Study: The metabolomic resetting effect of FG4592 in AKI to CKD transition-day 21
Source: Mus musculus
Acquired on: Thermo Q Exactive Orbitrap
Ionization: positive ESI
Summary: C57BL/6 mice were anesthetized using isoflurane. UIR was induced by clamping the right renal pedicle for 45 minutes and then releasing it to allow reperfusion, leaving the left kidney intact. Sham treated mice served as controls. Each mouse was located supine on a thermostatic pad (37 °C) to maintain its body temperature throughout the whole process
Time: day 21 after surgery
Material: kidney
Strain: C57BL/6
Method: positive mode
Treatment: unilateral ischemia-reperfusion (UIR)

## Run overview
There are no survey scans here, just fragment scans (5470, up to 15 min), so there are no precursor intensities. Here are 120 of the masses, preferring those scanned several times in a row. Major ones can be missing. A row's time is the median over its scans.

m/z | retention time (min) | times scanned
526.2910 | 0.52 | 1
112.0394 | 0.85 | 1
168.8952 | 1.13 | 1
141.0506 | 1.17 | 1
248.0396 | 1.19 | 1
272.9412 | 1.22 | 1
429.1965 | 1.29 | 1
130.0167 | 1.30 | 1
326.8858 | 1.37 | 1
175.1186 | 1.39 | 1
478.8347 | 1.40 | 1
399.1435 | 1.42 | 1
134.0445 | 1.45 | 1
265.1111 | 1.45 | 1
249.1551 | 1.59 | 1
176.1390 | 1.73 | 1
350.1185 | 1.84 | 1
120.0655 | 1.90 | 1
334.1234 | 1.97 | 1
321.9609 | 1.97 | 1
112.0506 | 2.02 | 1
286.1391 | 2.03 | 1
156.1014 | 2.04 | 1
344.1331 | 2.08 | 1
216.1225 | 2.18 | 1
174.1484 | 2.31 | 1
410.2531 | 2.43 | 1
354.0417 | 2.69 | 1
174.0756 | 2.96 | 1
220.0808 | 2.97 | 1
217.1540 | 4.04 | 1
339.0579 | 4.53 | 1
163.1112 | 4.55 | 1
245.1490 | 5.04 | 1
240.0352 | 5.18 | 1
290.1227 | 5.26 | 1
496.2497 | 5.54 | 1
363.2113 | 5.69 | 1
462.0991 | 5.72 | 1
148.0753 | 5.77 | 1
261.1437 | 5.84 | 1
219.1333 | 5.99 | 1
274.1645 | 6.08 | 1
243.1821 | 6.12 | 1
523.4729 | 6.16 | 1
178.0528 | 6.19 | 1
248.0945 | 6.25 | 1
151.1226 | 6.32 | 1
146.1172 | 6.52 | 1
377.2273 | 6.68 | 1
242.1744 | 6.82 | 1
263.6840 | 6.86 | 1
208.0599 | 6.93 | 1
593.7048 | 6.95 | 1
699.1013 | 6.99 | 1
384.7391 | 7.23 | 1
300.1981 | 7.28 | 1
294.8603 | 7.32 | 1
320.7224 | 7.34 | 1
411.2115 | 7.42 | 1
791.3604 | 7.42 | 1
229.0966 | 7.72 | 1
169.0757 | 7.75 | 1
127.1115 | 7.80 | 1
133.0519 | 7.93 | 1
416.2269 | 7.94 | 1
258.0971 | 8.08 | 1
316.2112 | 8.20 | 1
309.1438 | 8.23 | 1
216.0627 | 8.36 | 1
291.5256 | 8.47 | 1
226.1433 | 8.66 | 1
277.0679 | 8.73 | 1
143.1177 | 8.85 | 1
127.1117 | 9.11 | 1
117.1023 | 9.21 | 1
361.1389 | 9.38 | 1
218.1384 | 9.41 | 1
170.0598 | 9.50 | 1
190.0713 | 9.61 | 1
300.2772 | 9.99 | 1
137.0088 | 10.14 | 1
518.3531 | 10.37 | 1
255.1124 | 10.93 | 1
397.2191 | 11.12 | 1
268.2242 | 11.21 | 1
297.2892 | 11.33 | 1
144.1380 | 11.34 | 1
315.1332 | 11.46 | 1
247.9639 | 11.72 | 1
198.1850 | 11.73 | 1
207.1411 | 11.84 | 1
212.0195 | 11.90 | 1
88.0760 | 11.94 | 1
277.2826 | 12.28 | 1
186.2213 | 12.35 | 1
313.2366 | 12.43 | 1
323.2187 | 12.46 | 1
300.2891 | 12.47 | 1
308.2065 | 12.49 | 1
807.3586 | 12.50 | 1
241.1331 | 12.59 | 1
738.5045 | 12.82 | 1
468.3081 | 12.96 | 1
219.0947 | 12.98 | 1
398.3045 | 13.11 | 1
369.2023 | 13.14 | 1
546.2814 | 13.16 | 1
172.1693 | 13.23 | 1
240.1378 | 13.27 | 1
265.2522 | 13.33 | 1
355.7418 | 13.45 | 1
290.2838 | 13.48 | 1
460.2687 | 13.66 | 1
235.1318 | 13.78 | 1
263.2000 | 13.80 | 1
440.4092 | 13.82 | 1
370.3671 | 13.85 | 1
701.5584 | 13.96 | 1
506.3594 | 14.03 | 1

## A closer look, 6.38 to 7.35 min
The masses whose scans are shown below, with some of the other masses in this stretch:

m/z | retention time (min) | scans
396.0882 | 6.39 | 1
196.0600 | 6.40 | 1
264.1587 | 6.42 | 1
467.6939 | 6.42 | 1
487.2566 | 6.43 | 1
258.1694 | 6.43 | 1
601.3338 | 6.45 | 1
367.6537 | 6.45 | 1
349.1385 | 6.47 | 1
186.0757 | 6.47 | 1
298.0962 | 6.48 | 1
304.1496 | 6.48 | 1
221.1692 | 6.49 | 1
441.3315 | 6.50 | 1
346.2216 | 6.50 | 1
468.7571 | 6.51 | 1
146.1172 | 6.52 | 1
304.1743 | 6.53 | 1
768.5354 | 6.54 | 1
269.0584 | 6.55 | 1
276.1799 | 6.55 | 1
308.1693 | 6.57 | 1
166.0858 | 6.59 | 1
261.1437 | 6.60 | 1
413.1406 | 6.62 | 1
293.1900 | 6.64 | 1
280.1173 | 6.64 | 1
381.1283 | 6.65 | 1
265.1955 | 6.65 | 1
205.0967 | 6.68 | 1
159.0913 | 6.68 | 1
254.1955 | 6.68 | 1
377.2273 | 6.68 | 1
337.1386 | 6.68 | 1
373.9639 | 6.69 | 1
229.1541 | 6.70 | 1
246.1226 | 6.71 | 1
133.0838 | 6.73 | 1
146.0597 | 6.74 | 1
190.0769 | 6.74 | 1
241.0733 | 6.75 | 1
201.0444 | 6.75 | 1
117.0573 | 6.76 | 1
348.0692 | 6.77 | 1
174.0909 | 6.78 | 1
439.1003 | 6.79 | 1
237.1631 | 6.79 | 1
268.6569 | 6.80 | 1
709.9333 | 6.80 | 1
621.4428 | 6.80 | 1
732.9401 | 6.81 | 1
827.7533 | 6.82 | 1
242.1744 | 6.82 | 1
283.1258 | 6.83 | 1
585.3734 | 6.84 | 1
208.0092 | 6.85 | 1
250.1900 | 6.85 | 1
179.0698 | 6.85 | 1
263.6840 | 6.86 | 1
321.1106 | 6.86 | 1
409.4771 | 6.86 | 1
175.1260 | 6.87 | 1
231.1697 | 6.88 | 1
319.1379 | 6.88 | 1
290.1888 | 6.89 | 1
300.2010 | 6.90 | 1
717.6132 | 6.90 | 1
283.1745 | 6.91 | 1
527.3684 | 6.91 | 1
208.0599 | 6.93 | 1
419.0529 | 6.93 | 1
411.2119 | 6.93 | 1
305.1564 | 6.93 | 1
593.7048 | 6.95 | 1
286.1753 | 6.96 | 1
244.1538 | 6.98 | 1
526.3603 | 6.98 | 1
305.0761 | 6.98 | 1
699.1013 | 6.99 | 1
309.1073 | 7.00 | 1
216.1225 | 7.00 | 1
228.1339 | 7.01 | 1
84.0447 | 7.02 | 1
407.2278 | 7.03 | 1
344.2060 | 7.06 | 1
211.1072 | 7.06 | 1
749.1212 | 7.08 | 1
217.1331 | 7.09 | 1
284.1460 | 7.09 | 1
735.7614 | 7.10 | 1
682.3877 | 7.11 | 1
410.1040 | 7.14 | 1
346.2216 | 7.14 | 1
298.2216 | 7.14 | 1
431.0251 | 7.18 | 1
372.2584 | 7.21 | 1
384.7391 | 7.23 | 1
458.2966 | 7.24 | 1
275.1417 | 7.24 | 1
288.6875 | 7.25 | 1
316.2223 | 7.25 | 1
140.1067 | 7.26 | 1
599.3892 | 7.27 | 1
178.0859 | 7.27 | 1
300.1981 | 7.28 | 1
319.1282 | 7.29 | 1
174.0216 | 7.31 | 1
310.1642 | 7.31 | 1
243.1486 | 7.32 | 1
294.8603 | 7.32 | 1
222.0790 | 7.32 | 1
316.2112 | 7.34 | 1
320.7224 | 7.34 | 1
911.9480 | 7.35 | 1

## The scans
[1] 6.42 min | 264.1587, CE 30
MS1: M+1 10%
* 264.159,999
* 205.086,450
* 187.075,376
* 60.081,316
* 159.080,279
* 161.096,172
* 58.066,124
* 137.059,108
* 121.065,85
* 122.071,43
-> The ion is C15H22NO3+.
Annotated peaks:
- m/z 264.159 precursor
- m/z 205.086 C12H13O3+ (C3H9N lost)
- m/z 187.075 C12H11O2+
- m/z 161.096 C11H13O+
- m/z 159.080 C11H11O+
- m/z 137.059 C8H9O2+
- m/z 121.065 C8H9O+
- m/z 60.081 C3H10N+
- m/z 58.066 C3H8N+

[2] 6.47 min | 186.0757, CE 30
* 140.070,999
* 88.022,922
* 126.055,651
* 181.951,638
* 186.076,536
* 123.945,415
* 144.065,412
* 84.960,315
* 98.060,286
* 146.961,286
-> The ion is C8H12NO4+. The spectrum may be mixed.

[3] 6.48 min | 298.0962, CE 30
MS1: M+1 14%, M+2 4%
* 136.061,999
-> Putatively 5'-methylthioadenosine (C11H15N5O3S, [M+H]+): c1(N)ncnc2c1ncn2C1OC(CSC)C(O)C1O. (Nucleosides, nucleotides, and analogues > 5-deoxyribonucleosides).
Annotated peaks:
- m/z 136.061 C5H6N5+ protonated adenine

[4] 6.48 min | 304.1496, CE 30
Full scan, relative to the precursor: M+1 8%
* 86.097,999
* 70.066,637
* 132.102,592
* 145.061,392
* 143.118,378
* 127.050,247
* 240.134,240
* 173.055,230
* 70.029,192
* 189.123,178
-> Ion C12H22N3O6+, likely [M+H]+ of C12H21N3O6; structure open. Class: Polypeptides.
Annotated peaks:
- m/z 240.134 C11H18N3O3+ (CH2O2 + H2O lost)
- m/z 189.123 C8H17N2O3+
- m/z 173.055 C6H9N2O4+
- m/z 145.061 C5H9N2O3+
- m/z 143.118 C7H15N2O+
- m/z 132.102 C6H14NO2+
- m/z 127.050 C5H7N2O2+
- m/z 86.097 C5H12N+
- m/z 70.066 C4H8N+
- m/z 70.029 C3H4NO+
Possible structures for C12H21N3O6 [M+H]+ (probability):
- Asp-Gly-Leu, CC(C)CC(NC(=O)CNC(=O)C(N)CC(=O)O)C(=O)O 0.16
- Asp-Gly-Ile, CCC(C)C(NC(=O)CNC(=O)C(N)CC(=O)O)C(=O)O 0.09
- something else 0.75

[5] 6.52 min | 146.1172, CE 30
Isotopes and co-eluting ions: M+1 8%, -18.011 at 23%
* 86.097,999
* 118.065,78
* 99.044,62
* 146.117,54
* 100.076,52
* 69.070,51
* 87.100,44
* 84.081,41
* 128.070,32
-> The ion is C7H16NO2+. Class: Carboxylic acids and derivatives.
Annotated peaks:
- m/z 146.117 precursor
- m/z 100.076 C5H10NO+ (C2H6O lost)
- m/z 86.097 C5H12N+ (C2H4O2 lost)
- m/z 84.081 C5H10N+ (C2H6O2 lost)
- m/z 69.070 C5H9+ (C2H7NO2 lost)

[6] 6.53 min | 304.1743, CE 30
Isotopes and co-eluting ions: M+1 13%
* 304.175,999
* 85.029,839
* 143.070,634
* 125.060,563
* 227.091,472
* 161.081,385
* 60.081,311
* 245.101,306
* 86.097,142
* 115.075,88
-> Level 3: CAR 7:1;O2 | C14H25NO6 | [M+H]+.
Annotated peaks:
- m/z 304.175 precursor
- m/z 245.101 C11H17O6+ (C3H9N lost)
- m/z 227.091 C11H15O5+
- m/z 161.081 C7H13O4+
- m/z 143.070 C7H11O3+
- m/z 125.060 C7H9O2+
- m/z 115.075 C6H11O2+
- m/z 86.097 C5H12N+
- m/z 85.029 C4H5O2+
- m/z 60.081 C3H10N+

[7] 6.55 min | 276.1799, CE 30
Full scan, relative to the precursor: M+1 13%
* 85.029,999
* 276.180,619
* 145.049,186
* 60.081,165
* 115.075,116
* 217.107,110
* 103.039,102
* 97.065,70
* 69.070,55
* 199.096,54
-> acylcarnitine; CAR 6:0;O; C13H25NO5; [M+H]+.
Annotated peaks:
- m/z 276.180 precursor
- m/z 217.107 C10H17O5+ (C3H9N lost)
- m/z 199.096 C10H15O4+
- m/z 145.049 C6H9O4+
- m/z 115.075 C6H11O2+
- m/z 103.039 C4H7O3+
- m/z 97.065 C6H9O+
- m/z 85.029 C4H5O2+
- m/z 69.070 C5H9+
- m/z 60.081 C3H10N+

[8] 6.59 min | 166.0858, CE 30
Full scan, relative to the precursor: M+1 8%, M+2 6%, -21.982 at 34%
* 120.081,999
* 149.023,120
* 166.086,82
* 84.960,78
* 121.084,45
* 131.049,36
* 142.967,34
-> Phenylalanine, C9H11NO2, [M+H]+, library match (level 2). SMILES NC(Cc1ccccc1)C(=O)O. Compound class: Organic acids and derivatives / Carboxylic acids and derivatives.
Annotated peaks:
- m/z 166.086 precursor
- m/z 131.049 C9H7O+ (H2O + NH3 lost)
- m/z 120.081 C8H10N+ (CH2O2 lost)

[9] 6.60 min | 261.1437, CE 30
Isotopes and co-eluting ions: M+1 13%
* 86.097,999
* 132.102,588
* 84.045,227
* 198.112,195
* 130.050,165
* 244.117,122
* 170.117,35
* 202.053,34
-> Putatively gamma-Glutamylleucine (C11H20N2O5, [M+H]+): OC(CCC(N)C(=O)O)=NC(CC(C)C)C(=O)O Regioisomers cannot be ruled out by MS2. Belongs to Carboxylic acids and derivatives.
Annotated peaks:
- m/z 244.117 C11H18NO5+ (NH3 lost)
- m/z 198.112 C10H16NO3+ (CH5NO2 lost)
- m/z 170.117 C9H16NO2+ (C2H5NO3 lost)
- m/z 132.102 C6H14NO2+
- m/z 130.050 C5H8NO3+
- m/z 86.097 C5H12N+
- m/z 84.045 C4H6NO+

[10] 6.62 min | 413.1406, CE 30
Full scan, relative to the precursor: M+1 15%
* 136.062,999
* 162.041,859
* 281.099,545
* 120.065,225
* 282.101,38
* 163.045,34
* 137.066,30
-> N6-Threonylcarbamoyladenosine, C15H20N6O8, [M+H]+, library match (level 2). SMILES CC(O)C(NC(=O)Nc1ncnc2c1ncn2C1OC(CO)C(O)C1O)C(=O)O. Compound class: Nucleosides, nucleotides, and analogues / Purine nucleosides.
Annotated peaks:
- m/z 136.062 C5H6N5+ protonated adenine
- m/z 120.065 C4H10NO3+

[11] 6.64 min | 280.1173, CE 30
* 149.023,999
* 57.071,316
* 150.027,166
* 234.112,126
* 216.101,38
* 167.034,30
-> Ion C14H18NO5+, likely [M+H]+ of C14H17NO5; structure open. The spectrum may be mixed.
Annotated peaks:
- m/z 234.112 C13H16NO3+ (CH2O2 lost)
- m/z 149.023 C8H5O3+
- m/z 57.071 C4H9+

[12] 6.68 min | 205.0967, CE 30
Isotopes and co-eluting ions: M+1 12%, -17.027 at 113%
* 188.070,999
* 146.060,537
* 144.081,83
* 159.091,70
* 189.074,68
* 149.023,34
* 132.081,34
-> Tryptophan, C11H12N2O2, [M+H]+, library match (level 2). SMILES NC(Cc1c[nH]c2ccccc12)C(=O)O Alternative with the same formula: O=C(O)CNCc1c[nH]c2ccccc12. Belongs to Organoheterocyclic compounds / Indoles and derivatives.
Annotated peaks:
- m/z 188.070 C11H10NO2+ (NH3 lost)
- m/z 159.091 C10H11N2+ (CH2O2 lost)
- m/z 146.060 C9H8NO+ (C2H5NO lost)
- m/z 144.081 C10H10N+ (CH3NO2 lost)
- m/z 132.081 C9H10N+ (C2H3NO2 lost)

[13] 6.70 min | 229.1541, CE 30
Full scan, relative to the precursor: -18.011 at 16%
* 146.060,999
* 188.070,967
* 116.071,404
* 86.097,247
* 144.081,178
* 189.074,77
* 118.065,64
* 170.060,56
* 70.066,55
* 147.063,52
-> Ion C11H21N2O3+, likely [M+H]+ of C11H20N2O3; structure open. Some main peaks are unassigned, so the spectrum may be mixed.

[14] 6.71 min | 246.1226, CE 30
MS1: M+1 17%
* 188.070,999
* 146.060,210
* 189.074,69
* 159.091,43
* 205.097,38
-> Ion C13H16N3O2+, likely [M+H]+ of C13H15N3O2; structure open. Class: Carboxylic acids and derivatives.
Annotated peaks:
- m/z 188.070 C11H10NO2+ (C2H6N2 lost)
- m/z 159.091 C10H11N2+ (C3H5NO2 lost)
- m/z 146.060 C9H8NO+
Possible structures for C13H15N3O2 [M+H]+ (probability):
- C=C(N)NC(Cc1c[nH]c2ccccc12)C(=O)O (in silico) 0.14
- something else 0.86

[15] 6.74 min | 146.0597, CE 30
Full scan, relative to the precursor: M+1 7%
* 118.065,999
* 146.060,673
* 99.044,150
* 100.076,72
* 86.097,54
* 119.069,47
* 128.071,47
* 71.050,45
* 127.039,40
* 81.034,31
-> The ion is C9H8NO+. A better scan would help confirm this.
Annotated peaks:
- m/z 146.060 precursor
- m/z 118.065 C8H8N+ (CO lost)

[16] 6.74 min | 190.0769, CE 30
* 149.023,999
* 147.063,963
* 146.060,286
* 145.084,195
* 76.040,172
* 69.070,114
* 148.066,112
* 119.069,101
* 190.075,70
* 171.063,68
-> Reads as siloxane background ion. The spectrum may be mixed.

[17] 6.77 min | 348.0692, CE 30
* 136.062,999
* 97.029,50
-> [M+H]+ of C10H14N5O7P: adenosine 5'-monophosphate, Nc1ncnc2c1ncn2C1OC(COP(=O)(O)O)C(O)C1O, or an isomer much like it. Class: Purine nucleotides.
Annotated peaks:
- m/z 136.062 C5H6N5+
- m/z 97.029 C5H5O2+
Possible structures for C10H14N5O7P [M+H]+ (probability):
- adenosine 5'-monophosphate, Nc1ncnc2c1ncn2C1OC(COP(=O)(O)O)C(O)C1O 0.39
- 2'-Adenylic acid, Nc1ncnc2c1ncn2C1OC(CO)C(O)C1OP(=O)(O)O 0.05
- 3'-AMP, Nc1ncnc2c1ncn2C1OC(CO)C(OP(=O)(O)O)C1O 0.04
- 7-(5-O-phosphono-ribofuranosyl)-7H-purin-2-amine, N=c1nc2ncn(C3OC(COP(=O)(O)O)C(O)C3O)c2c[nH]1 0.03
- something else 0.49

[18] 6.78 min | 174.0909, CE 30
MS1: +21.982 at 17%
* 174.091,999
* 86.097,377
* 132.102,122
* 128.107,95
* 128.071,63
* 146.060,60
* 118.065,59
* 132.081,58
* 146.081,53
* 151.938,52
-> Best ion formula, uncertain: C11H12NO+. The call may need more than this one scan.

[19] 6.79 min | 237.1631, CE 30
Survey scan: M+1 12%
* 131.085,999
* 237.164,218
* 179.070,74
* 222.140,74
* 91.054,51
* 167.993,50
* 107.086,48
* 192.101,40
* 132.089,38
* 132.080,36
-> Best ion formula, uncertain: C18H21+. The call may need more than this one scan.
Annotated peaks:
- m/z 237.164 precursor
- m/z 131.085 C10H11+
- m/z 107.086 C8H11+
- m/z 91.054 C7H7+
Possible structures (probability):
- 1,1-bis(3,5-dimethylphenyl)ethanol, Cc1cc(C)cc(C(C)(O)c2cc(C)cc(C)c2)c1 as [M+H-H2O]+ 0.06
- 4-[1-(3,4-dimethylphenyl)ethenyl]-1,2-dimethylbenzene, C=C(c1ccc(C)c(C)c1)c1ccc(C)c(C)c1 as [M+H]+ 0.04
- 1-[1-(3,5-dimethylphenyl)ethenyl]-3,5-dimethylbenzene, C=C(c1cc(C)cc(C)c1)c1cc(C)cc(C)c1 as [M+H]+ 0.03
- something else 0.87

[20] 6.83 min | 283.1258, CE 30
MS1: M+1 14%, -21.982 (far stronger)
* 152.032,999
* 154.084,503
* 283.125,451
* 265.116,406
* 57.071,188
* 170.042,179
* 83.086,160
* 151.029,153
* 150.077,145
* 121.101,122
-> [M+Na]+ of C11H20N2O5; a weak lead is gamma-Glutamylleucine, CC(C)CC(NC(=O)CCC(N)C(=O)O)C(=O)O or something close to it. Class: Carboxylic acids and derivatives.
Annotated peaks:
- m/z 283.125 precursor
- m/z 265.116 C11H18N2NaO4+ (H2O lost)
- m/z 170.042 C5H9NNaO4+
- m/z 154.084 C6H13NNaO2+
- m/z 152.032 C5H7NNaO3+
- m/z 121.101 C9H13+
- m/z 83.086 C6H11+
- m/z 57.071 C4H9+
Possible structures for C11H20N2O5 [M+Na]+ (probability):
- gamma-Glutamylleucine, CC(C)CC(NC(=O)CCC(N)C(=O)O)C(=O)O 0.15
- 2-[[(4S)-4-amino-4-carboxybutanoyl]amino]hexanoic acid, CCCCC(NC(=O)CCC(N)C(=O)O)C(=O)O 0.05
- gamma-Glu-Ile, CCC(C)C(NC(=O)CCC(N)C(=O)O)C(=O)O 0.03
- something else 0.77

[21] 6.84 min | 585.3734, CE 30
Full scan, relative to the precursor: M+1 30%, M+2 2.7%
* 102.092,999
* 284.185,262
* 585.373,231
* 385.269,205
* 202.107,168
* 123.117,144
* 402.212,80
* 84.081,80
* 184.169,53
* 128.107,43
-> Best ion formula, uncertain: C30H53N2O9+.
Annotated peaks:
- m/z 585.373 precursor
- m/z 402.212 C19H32NO8+
- m/z 385.269 C20H37N2O5+
- m/z 284.185 C15H26NO4+
- m/z 202.107 C9H16NO4+
- m/z 184.169 C11H22NO+
- m/z 128.107 C7H14NO+
- m/z 123.117 C9H15+
- m/z 102.092 C5H12NO+
- m/z 84.081 C5H10N+
Possible structures for C30H52N2O9 [M+H]+ (probability):
- CC1(C)CC(OC(=O)CCC(=O)OC2CC(C)(C)N(CCOC(=O)CCC(=O)O)C(C)(C)C2)CC(C)(C)N1CCO (in silico) 0.10
- something else 0.90

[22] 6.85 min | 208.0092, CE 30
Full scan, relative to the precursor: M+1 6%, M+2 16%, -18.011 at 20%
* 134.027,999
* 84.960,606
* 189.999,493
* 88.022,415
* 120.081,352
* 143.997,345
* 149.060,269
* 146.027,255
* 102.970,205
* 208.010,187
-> Best ion formula, uncertain: C6H10NO3S2+.
Annotated peaks:
- m/z 208.010 precursor
- m/z 189.999 C6H8NO2S2+ (H2O lost)
- m/z 146.027 C5H8NO2S+ (CH2OS lost)
- m/z 134.027 C4H8NO2S+ (C2H2OS lost)
- m/z 88.022 C3H6NS+
Possible structures for C6H9NO3S2 [M+H]+ (probability):
- O=C(CS)N1CC[S+](C(=O)[O-])C1 0.10
- something else 0.90

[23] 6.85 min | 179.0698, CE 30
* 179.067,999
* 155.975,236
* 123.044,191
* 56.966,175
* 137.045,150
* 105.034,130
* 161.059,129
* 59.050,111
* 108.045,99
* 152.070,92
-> Mass differences fit H2O to 161.059. By mass alone: 123.044 C7H7O2+, 108.045 C6H6NO+. The spectrum may be mixed.

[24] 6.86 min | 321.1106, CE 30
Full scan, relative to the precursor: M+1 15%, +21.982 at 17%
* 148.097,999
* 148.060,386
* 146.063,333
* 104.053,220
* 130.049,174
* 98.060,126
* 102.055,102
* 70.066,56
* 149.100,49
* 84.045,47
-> Best ion formula, uncertain: C12H21N2O6S+. Class: Carboxylic acids and derivatives.
Annotated peaks:
- m/z 148.097 C6H14NO3+
- m/z 148.060 C5H10NO4+
- m/z 146.063 C6H12NOS+
- m/z 130.049 C5H8NO3+
- m/z 104.053 C4H10NS+
- m/z 102.055 C4H8NO2+
- m/z 98.060 C5H8NO+
- m/z 84.045 C4H6NO+
- m/z 70.066 C4H8N+
Possible structures for C12H20N2O6S [M+H]+ (probability):
- CSCCC(NC(C)=O)C(=O)NC(CCC(=O)O)C(=O)O (in silico) 0.17
- something else 0.83

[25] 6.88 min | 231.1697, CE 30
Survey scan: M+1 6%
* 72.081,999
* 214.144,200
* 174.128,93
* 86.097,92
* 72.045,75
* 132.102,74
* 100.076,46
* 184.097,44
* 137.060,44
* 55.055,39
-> Ion C11H23N2O3+, likely [M+H]+ of C11H22N2O3; structure open. Class: Carboxylic acids and derivatives.
Annotated peaks:
- m/z 214.144 C11H20NO3+ (NH3 lost)
- m/z 132.102 C6H14NO2+ (C5H9NO lost)
- m/z 100.076 C5H10NO+
- m/z 86.097 C5H12N+
- m/z 72.081 C4H10N+
- m/z 72.045 C3H6NO+
Possible structures for C11H22N2O3 [M+H]+ (probability):
- Valylleucine, CC(C)CC(NC(=O)C(N)C(C)C)C(=O)O 0.15
- ValylIsoleucine, CCC(C)C(NC(=O)C(N)C(C)C)C(=O)O 0.09
- something else 0.76

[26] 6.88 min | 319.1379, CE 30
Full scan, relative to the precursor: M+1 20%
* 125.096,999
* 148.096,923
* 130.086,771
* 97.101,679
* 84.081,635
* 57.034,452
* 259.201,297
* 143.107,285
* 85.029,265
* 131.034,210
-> Mass differences fit C6H8O6 to 143.107. By mass alone: 148.096 C6H14NO3+, 143.107 C8H15O2+, 130.086 C6H12NO2+, 125.096 C8H13O+, 97.101 C7H13+, 85.029 C4H5O2+, 84.081 C5H10N+, 57.034 C3H5O+. Commonly read as 84.081 (lysine or pipecolate immonium), though other structures fit.

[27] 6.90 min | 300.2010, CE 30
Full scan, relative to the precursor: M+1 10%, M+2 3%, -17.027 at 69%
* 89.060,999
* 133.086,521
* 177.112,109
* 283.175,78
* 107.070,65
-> Best structure, with high confidence: Hexaethylene glycol, OCCOCCOCCOCCOCCOCCO (C12H26O7, [M+NH4]+). Class: Organooxygen compounds.
Annotated peaks:
- m/z 283.175 C12H27O7+ (NH3 lost)
- m/z 133.086 C6H13O3+
- m/z 107.070 C4H11O3+
- m/z 89.060 C4H9O2+
Possible structures for C12H26O7 [M+NH4]+ (probability):
- Hexaethylene glycol, OCCOCCOCCOCCOCCOCCO 0.93
- something else 0.07

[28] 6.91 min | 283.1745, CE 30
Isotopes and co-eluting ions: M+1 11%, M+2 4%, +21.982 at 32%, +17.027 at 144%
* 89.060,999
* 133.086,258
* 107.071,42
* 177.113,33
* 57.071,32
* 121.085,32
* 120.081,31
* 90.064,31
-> Appears at about the same time as scan 27, and the two masses fit one molecule, C12H26O7, as [M+NH4]+ there and [M+H]+ here. [M+H]+ of C12H26O7, probably Hexaethylene glycol, OCCOCCOCCOCCOCCOCCO. Class: Organooxygen compounds.
Annotated peaks:
- m/z 133.086 C6H13O3+
- m/z 107.071 C4H11O3+
- m/z 89.060 C4H9O2+
Possible structures for C12H26O7 [M+H]+ (probability):
- Hexaethylene glycol, OCCOCCOCCOCCOCCOCCO 0.81
- something else 0.19

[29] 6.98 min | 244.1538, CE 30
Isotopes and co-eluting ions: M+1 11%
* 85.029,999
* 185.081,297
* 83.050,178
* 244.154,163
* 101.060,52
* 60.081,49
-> CAR 5:1, C12H22NO4, [M]+ (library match). Compound class: acylcarnitine.
Annotated peaks:
- m/z 244.154 precursor
- m/z 185.081 C9H13O4+ (C3H9N lost)
- m/z 101.060 C5H9O2+
- m/z 85.029 C4H5O2+
- m/z 83.050 C5H7O+
- m/z 60.081 C3H10N+

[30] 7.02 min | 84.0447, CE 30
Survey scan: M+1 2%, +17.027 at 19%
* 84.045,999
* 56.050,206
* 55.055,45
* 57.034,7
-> Mass differences fit CO to 56.050. By mass alone: 56.050 C3H6N+. Candidate ion formulas, none certain: C4H6NO+, score 0.21.

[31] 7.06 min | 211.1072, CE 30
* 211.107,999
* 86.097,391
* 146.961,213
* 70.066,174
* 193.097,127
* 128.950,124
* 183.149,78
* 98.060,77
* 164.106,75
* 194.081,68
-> Ion C10H15N2O3+, likely [M+H]+ of C10H14N2O3; structure open. The spectrum may be mixed.
Annotated peaks:
- m/z 211.107 precursor
- m/z 194.081 C10H12NO3+ (NH3 lost)
- m/z 193.097 C10H13N2O2+ (H2O lost)
- m/z 98.060 C5H8NO+
- m/z 86.097 C5H12N+
- m/z 70.066 C4H8N+

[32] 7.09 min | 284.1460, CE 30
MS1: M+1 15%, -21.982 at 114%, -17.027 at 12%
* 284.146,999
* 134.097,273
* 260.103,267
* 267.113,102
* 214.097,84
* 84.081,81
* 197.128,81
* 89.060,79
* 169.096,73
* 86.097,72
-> By mass alone: 134.097 C9H12N+, 89.060 C4H9O2+, 86.097 C5H12N+, 84.081 C5H10N+. Commonly read as 89.060 (polyethylene glycol unit), 86.097 (leucine or isoleucine immonium), 84.081 (lysine or pipecolate immonium), though other structures fit.

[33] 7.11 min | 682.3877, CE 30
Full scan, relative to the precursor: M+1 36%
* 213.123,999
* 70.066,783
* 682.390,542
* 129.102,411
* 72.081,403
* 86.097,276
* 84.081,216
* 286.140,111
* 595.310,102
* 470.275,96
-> By mass alone: 129.102 C6H13N2O+, 86.097 C5H12N+, 84.081 C5H10N+, 72.081 C4H10N+, 70.066 C4H8N+. Commonly read as 86.097 (leucine or isoleucine immonium), 84.081 (lysine or pipecolate immonium), 70.066 (proline immonium), though other structures fit.

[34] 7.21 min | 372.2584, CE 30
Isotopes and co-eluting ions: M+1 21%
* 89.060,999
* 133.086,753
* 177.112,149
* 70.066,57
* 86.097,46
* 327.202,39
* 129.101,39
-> Ion C16H38NO8+, likely [M+NH4]+ of C16H34O8; structure open. Class: Organooxygen compounds.
Annotated peaks:
- m/z 177.112 C8H17O4+
- m/z 133.086 C6H13O3+
- m/z 89.060 C4H9O2+

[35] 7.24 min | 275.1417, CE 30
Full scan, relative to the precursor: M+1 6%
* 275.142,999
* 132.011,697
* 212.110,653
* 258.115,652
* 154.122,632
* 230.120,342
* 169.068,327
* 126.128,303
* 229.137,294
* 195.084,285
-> Ion C12H23N2O3S+, likely [M+H]+ of C12H22N2O3S; structure open. Class: Carboxylic acids and derivatives.
Annotated peaks:
- m/z 275.142 precursor
- m/z 258.115 C12H20NO3S+ (NH3 lost)
- m/z 229.137 C11H21N2OS+ (CH2O2 lost)
- m/z 212.110 C11H18NOS+ (CH5NO2 lost)
- m/z 195.084 C11H15OS+
- m/z 169.068 C9H13OS+
- m/z 154.122 C9H16NO+
- m/z 132.011 C4H6NO2S+
- m/z 126.128 C8H16N+
Possible structures for C12H22N2O3S [M+H]+ (probability):
- NC(=O)CCCCCCCC1NC(C(=O)O)CS1 (in silico) 0.13
- something else 0.87

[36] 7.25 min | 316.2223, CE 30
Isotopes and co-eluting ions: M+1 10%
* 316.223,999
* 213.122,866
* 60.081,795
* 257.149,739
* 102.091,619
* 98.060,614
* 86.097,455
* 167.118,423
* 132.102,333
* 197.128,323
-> Best ion formula, uncertain: C15H30N3O4+.
Annotated peaks:
- m/z 316.223 precursor
- m/z 257.149 C12H21N2O4+ (C3H9N lost)
- m/z 197.128 C10H17N2O2+
- m/z 167.118 C9H15N2O+
- m/z 132.102 C6H14NO2+
- m/z 102.091 C5H12NO+
- m/z 98.060 C5H8NO+
- m/z 86.097 C5H12N+
- m/z 60.081 C3H10N+

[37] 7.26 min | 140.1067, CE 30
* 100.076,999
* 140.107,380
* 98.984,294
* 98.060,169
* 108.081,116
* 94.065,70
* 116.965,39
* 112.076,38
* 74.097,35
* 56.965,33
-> The ion is C8H14NO+.
Annotated peaks:
- m/z 140.107 precursor
- m/z 108.081 C7H10N+ (CH4O lost)
- m/z 100.076 C5H10NO+ (C3H4 lost)
- m/z 98.060 C5H8NO+ (C3H6 lost)
- m/z 94.065 C6H8N+ (C2H6O lost)

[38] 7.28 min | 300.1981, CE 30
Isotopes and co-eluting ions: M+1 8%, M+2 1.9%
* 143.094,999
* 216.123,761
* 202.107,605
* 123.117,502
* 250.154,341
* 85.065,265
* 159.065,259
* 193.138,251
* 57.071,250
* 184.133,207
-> By mass alone: 123.117 C9H15+, 85.065 C5H9O+, 57.071 C4H9+.

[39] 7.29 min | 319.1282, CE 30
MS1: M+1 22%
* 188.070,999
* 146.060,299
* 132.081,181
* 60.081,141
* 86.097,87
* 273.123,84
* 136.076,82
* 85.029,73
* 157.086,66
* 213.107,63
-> Ion C16H19N2O5+, likely [M+H]+ of C16H18N2O5; structure open.
Annotated peaks:
- m/z 273.123 C15H17N2O3+ (CH2O2 lost)
- m/z 188.070 C11H10NO2+
- m/z 157.086 C8H13O3+
- m/z 146.060 C9H8NO+
- m/z 136.076 C8H10NO+
- m/z 132.081 C9H10N+
- m/z 86.097 C5H12N+
- m/z 85.029 C4H5O2+
- m/z 60.081 C3H10N+
Possible structures for C16H18N2O5 [M+H]+ (probability):
- COC(=O)CCC(=O)NC(Cc1c[nH]c2ccccc12)C(=O)O 0.14
- O=C(O)CCCC(=O)NC(Cc1c[nH]c2ccccc12)C(=O)O (in silico) 0.03
- something else 0.83

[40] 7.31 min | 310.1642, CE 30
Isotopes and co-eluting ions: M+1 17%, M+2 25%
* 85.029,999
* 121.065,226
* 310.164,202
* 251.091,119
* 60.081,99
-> The ion is C16H24NO5+. Class: Fatty Acyls.
Annotated peaks:
- m/z 310.164 precursor
- m/z 251.091 C13H15O5+ (C3H9N lost)
- m/z 121.065 C8H9O+
- m/z 85.029 C4H5O2+
- m/z 60.081 C3H10N+

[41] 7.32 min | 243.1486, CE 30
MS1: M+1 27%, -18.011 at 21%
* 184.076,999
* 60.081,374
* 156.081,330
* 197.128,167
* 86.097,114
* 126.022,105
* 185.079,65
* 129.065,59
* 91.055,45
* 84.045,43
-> Ion C15H19N2O+; neutral C15H18N2O, RDBE 8; structure open.
Annotated peaks:
- m/z 184.076 C12H10NO+ (C3H9N lost)
- m/z 156.081 C11H10N+ (C4H9NO lost)
- m/z 91.055 C7H7+
- m/z 86.097 C5H12N+
- m/z 84.045 C4H6NO+
- m/z 60.081 C3H10N+

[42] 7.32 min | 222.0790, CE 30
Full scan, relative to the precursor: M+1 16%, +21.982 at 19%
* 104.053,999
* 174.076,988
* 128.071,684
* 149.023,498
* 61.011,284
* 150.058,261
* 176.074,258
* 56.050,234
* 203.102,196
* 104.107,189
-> Ion C8H16NO4S+, likely [M+H]+ of C8H15NO4S; structure open. Class: Carboxylic acids and derivatives.
Annotated peaks:
- m/z 176.074 C7H14NO2S+ (CH2O2 lost)
- m/z 174.076 C7H12NO4+ (CH4S lost)
- m/z 150.058 C5H12NO2S+ (C3H4O2 lost)
- m/z 128.071 C6H10NO2+ (C2H6O2S lost)
- m/z 104.107 C5H14NO+
- m/z 104.053 C4H10NS+
- m/z 61.011 C2H5S+
- m/z 56.050 C3H6N+
Possible structures for C8H15NO4S [M+H]+ (probability):
- N-lactoyl-Methionine, CSCCC(NC(=O)C(C)O)C(=O)O 0.10
- something else 0.90

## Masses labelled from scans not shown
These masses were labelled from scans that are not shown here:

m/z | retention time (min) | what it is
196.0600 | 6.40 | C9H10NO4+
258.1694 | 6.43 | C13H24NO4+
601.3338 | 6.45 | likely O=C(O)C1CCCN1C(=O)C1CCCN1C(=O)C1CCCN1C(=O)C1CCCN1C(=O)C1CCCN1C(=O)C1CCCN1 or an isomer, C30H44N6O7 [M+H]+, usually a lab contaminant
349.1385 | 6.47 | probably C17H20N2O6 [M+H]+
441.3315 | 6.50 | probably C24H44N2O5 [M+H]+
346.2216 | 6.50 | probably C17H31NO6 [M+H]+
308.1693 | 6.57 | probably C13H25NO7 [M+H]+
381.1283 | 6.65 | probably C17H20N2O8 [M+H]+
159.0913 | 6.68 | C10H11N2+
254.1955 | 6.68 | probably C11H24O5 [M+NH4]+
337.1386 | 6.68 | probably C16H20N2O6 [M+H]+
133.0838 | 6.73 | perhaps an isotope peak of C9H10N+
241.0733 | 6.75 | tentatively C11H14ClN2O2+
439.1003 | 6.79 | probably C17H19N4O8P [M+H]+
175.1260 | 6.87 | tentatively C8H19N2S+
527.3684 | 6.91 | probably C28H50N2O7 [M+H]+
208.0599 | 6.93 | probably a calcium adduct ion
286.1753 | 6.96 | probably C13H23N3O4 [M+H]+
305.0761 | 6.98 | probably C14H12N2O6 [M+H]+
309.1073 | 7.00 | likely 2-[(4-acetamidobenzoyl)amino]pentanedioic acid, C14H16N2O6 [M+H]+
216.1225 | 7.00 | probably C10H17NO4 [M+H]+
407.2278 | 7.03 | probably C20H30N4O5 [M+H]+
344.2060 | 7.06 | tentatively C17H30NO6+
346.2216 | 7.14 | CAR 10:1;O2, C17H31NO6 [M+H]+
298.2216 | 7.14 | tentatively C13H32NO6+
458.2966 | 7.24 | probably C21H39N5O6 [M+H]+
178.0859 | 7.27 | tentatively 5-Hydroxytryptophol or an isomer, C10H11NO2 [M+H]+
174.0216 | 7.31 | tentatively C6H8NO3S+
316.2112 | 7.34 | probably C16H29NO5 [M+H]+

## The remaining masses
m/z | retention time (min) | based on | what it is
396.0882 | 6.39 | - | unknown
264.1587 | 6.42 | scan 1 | C15H22NO3+
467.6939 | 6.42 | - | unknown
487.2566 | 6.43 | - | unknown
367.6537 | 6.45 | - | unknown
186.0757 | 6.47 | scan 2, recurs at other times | probably C8H12NO4+ (the spectrum may be mixed) (perhaps background, or a peak's tail)
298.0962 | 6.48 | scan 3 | putatively 5'-methylthioadenosine, C11H15N5O3S [M+H]+
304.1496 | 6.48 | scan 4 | probably C12H21N3O6 [M+H]+
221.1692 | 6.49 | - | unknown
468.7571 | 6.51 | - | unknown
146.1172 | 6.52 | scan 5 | C7H16NO2+
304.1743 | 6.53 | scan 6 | CAR 7:1;O2, C14H25NO6 [M+H]+
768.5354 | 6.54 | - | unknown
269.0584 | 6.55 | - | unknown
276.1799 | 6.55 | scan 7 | CAR 6:0;O, C13H25NO5 [M+H]+
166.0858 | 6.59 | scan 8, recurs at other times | putatively Phenylalanine, C9H11NO2 [M+H]+ (perhaps background, or a peak's tail)
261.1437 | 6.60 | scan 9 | putatively gamma-Glutamylleucine or an isomer, C11H20N2O5 [M+H]+
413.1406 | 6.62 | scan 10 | putatively N6-Threonylcarbamoyladenosine, C15H20N6O8 [M+H]+
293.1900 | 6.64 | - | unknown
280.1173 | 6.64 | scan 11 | probably C14H17NO5 [M+H]+ (the spectrum may be mixed)
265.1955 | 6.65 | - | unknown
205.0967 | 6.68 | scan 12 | putatively Tryptophan or an isomer, C11H12N2O2 [M+H]+
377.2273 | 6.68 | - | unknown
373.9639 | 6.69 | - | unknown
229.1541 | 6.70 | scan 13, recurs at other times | probably C11H20N2O3 [M+H]+ (the spectrum may be mixed) (perhaps background, or a peak's tail)
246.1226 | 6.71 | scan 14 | probably C13H15N3O2 [M+H]+
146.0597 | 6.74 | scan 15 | probably C9H8NO+
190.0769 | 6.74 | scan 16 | probably a siloxane background ion
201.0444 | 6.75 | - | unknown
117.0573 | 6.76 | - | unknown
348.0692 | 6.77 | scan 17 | adenosine 5'-monophosphate or an isomer, C10H14N5O7P [M+H]+
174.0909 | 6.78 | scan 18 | tentatively C11H12NO+
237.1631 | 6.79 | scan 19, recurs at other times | tentatively C18H21+ (perhaps background, or a peak's tail)
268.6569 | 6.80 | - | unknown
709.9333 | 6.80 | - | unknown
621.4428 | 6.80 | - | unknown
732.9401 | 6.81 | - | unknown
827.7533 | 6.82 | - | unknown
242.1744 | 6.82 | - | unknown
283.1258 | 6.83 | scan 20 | tentatively gamma-Glutamylleucine or an isomer, C11H20N2O5 [M+Na]+
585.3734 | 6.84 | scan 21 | tentatively C30H53N2O9+
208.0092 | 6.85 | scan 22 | tentatively C6H10NO3S2+
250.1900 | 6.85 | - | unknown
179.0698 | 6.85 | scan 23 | unknown
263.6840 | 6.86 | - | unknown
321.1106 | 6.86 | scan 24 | tentatively C12H21N2O6S+
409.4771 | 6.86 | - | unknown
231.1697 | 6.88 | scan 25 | probably C11H22N2O3 [M+H]+
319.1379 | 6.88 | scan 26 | unknown
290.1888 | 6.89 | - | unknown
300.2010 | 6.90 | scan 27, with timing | probably [M+NH4]+ of the molecule that gives 283.1745 (likely Hexaethylene glycol), usually a lab contaminant
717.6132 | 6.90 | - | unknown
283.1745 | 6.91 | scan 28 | likely Hexaethylene glycol, C12H26O7 [M+H]+, usually a lab contaminant
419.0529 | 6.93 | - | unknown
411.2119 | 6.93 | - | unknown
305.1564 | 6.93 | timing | probably [M+Na]+ of the molecule that gives 283.1745 (likely Hexaethylene glycol), usually a lab contaminant
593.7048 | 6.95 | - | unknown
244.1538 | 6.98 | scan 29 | putatively CAR 5:1, C12H22NO4 [M]+
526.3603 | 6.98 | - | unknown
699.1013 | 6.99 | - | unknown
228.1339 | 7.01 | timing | probably [M+NH4]+ of the molecule that gives 211.1072 (C10H14N2O3)
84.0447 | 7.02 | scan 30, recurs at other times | unknown (perhaps background, or a peak's tail)
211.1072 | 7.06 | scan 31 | probably C10H14N2O3 [M+H]+ (the spectrum may be mixed)
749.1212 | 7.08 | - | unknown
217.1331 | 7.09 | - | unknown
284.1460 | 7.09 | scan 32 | unknown
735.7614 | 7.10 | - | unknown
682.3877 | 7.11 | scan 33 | unknown
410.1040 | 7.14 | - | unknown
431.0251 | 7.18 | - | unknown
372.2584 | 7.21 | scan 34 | probably C16H34O8 [M+NH4]+
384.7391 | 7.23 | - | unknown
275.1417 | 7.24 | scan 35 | probably C12H22N2O3S [M+H]+
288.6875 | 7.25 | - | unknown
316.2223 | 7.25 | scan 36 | tentatively C15H30N3O4+
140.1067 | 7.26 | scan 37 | C8H14NO+
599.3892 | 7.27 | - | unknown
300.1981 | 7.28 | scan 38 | unknown
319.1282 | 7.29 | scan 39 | probably C16H18N2O5 [M+H]+
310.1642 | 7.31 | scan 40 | C16H24NO5+
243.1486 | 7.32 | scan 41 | C15H19N2O+
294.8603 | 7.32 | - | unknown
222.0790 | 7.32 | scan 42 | probably C8H15NO4S [M+H]+
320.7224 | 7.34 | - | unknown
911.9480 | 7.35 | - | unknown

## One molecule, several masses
- At 6.91 min, 3 masses probably come from one molecule, likely Hexaethylene glycol (C12H26O7), usually a lab contaminant: 283.1745 [M+H]+, 305.1564 [M+Na]+ and 300.2010 [M+NH4]+.
- At 7.06 min, 2 masses probably come from one molecule, C10H14N2O3: 211.1072 [M+H]+ and 228.1339 [M+NH4]+.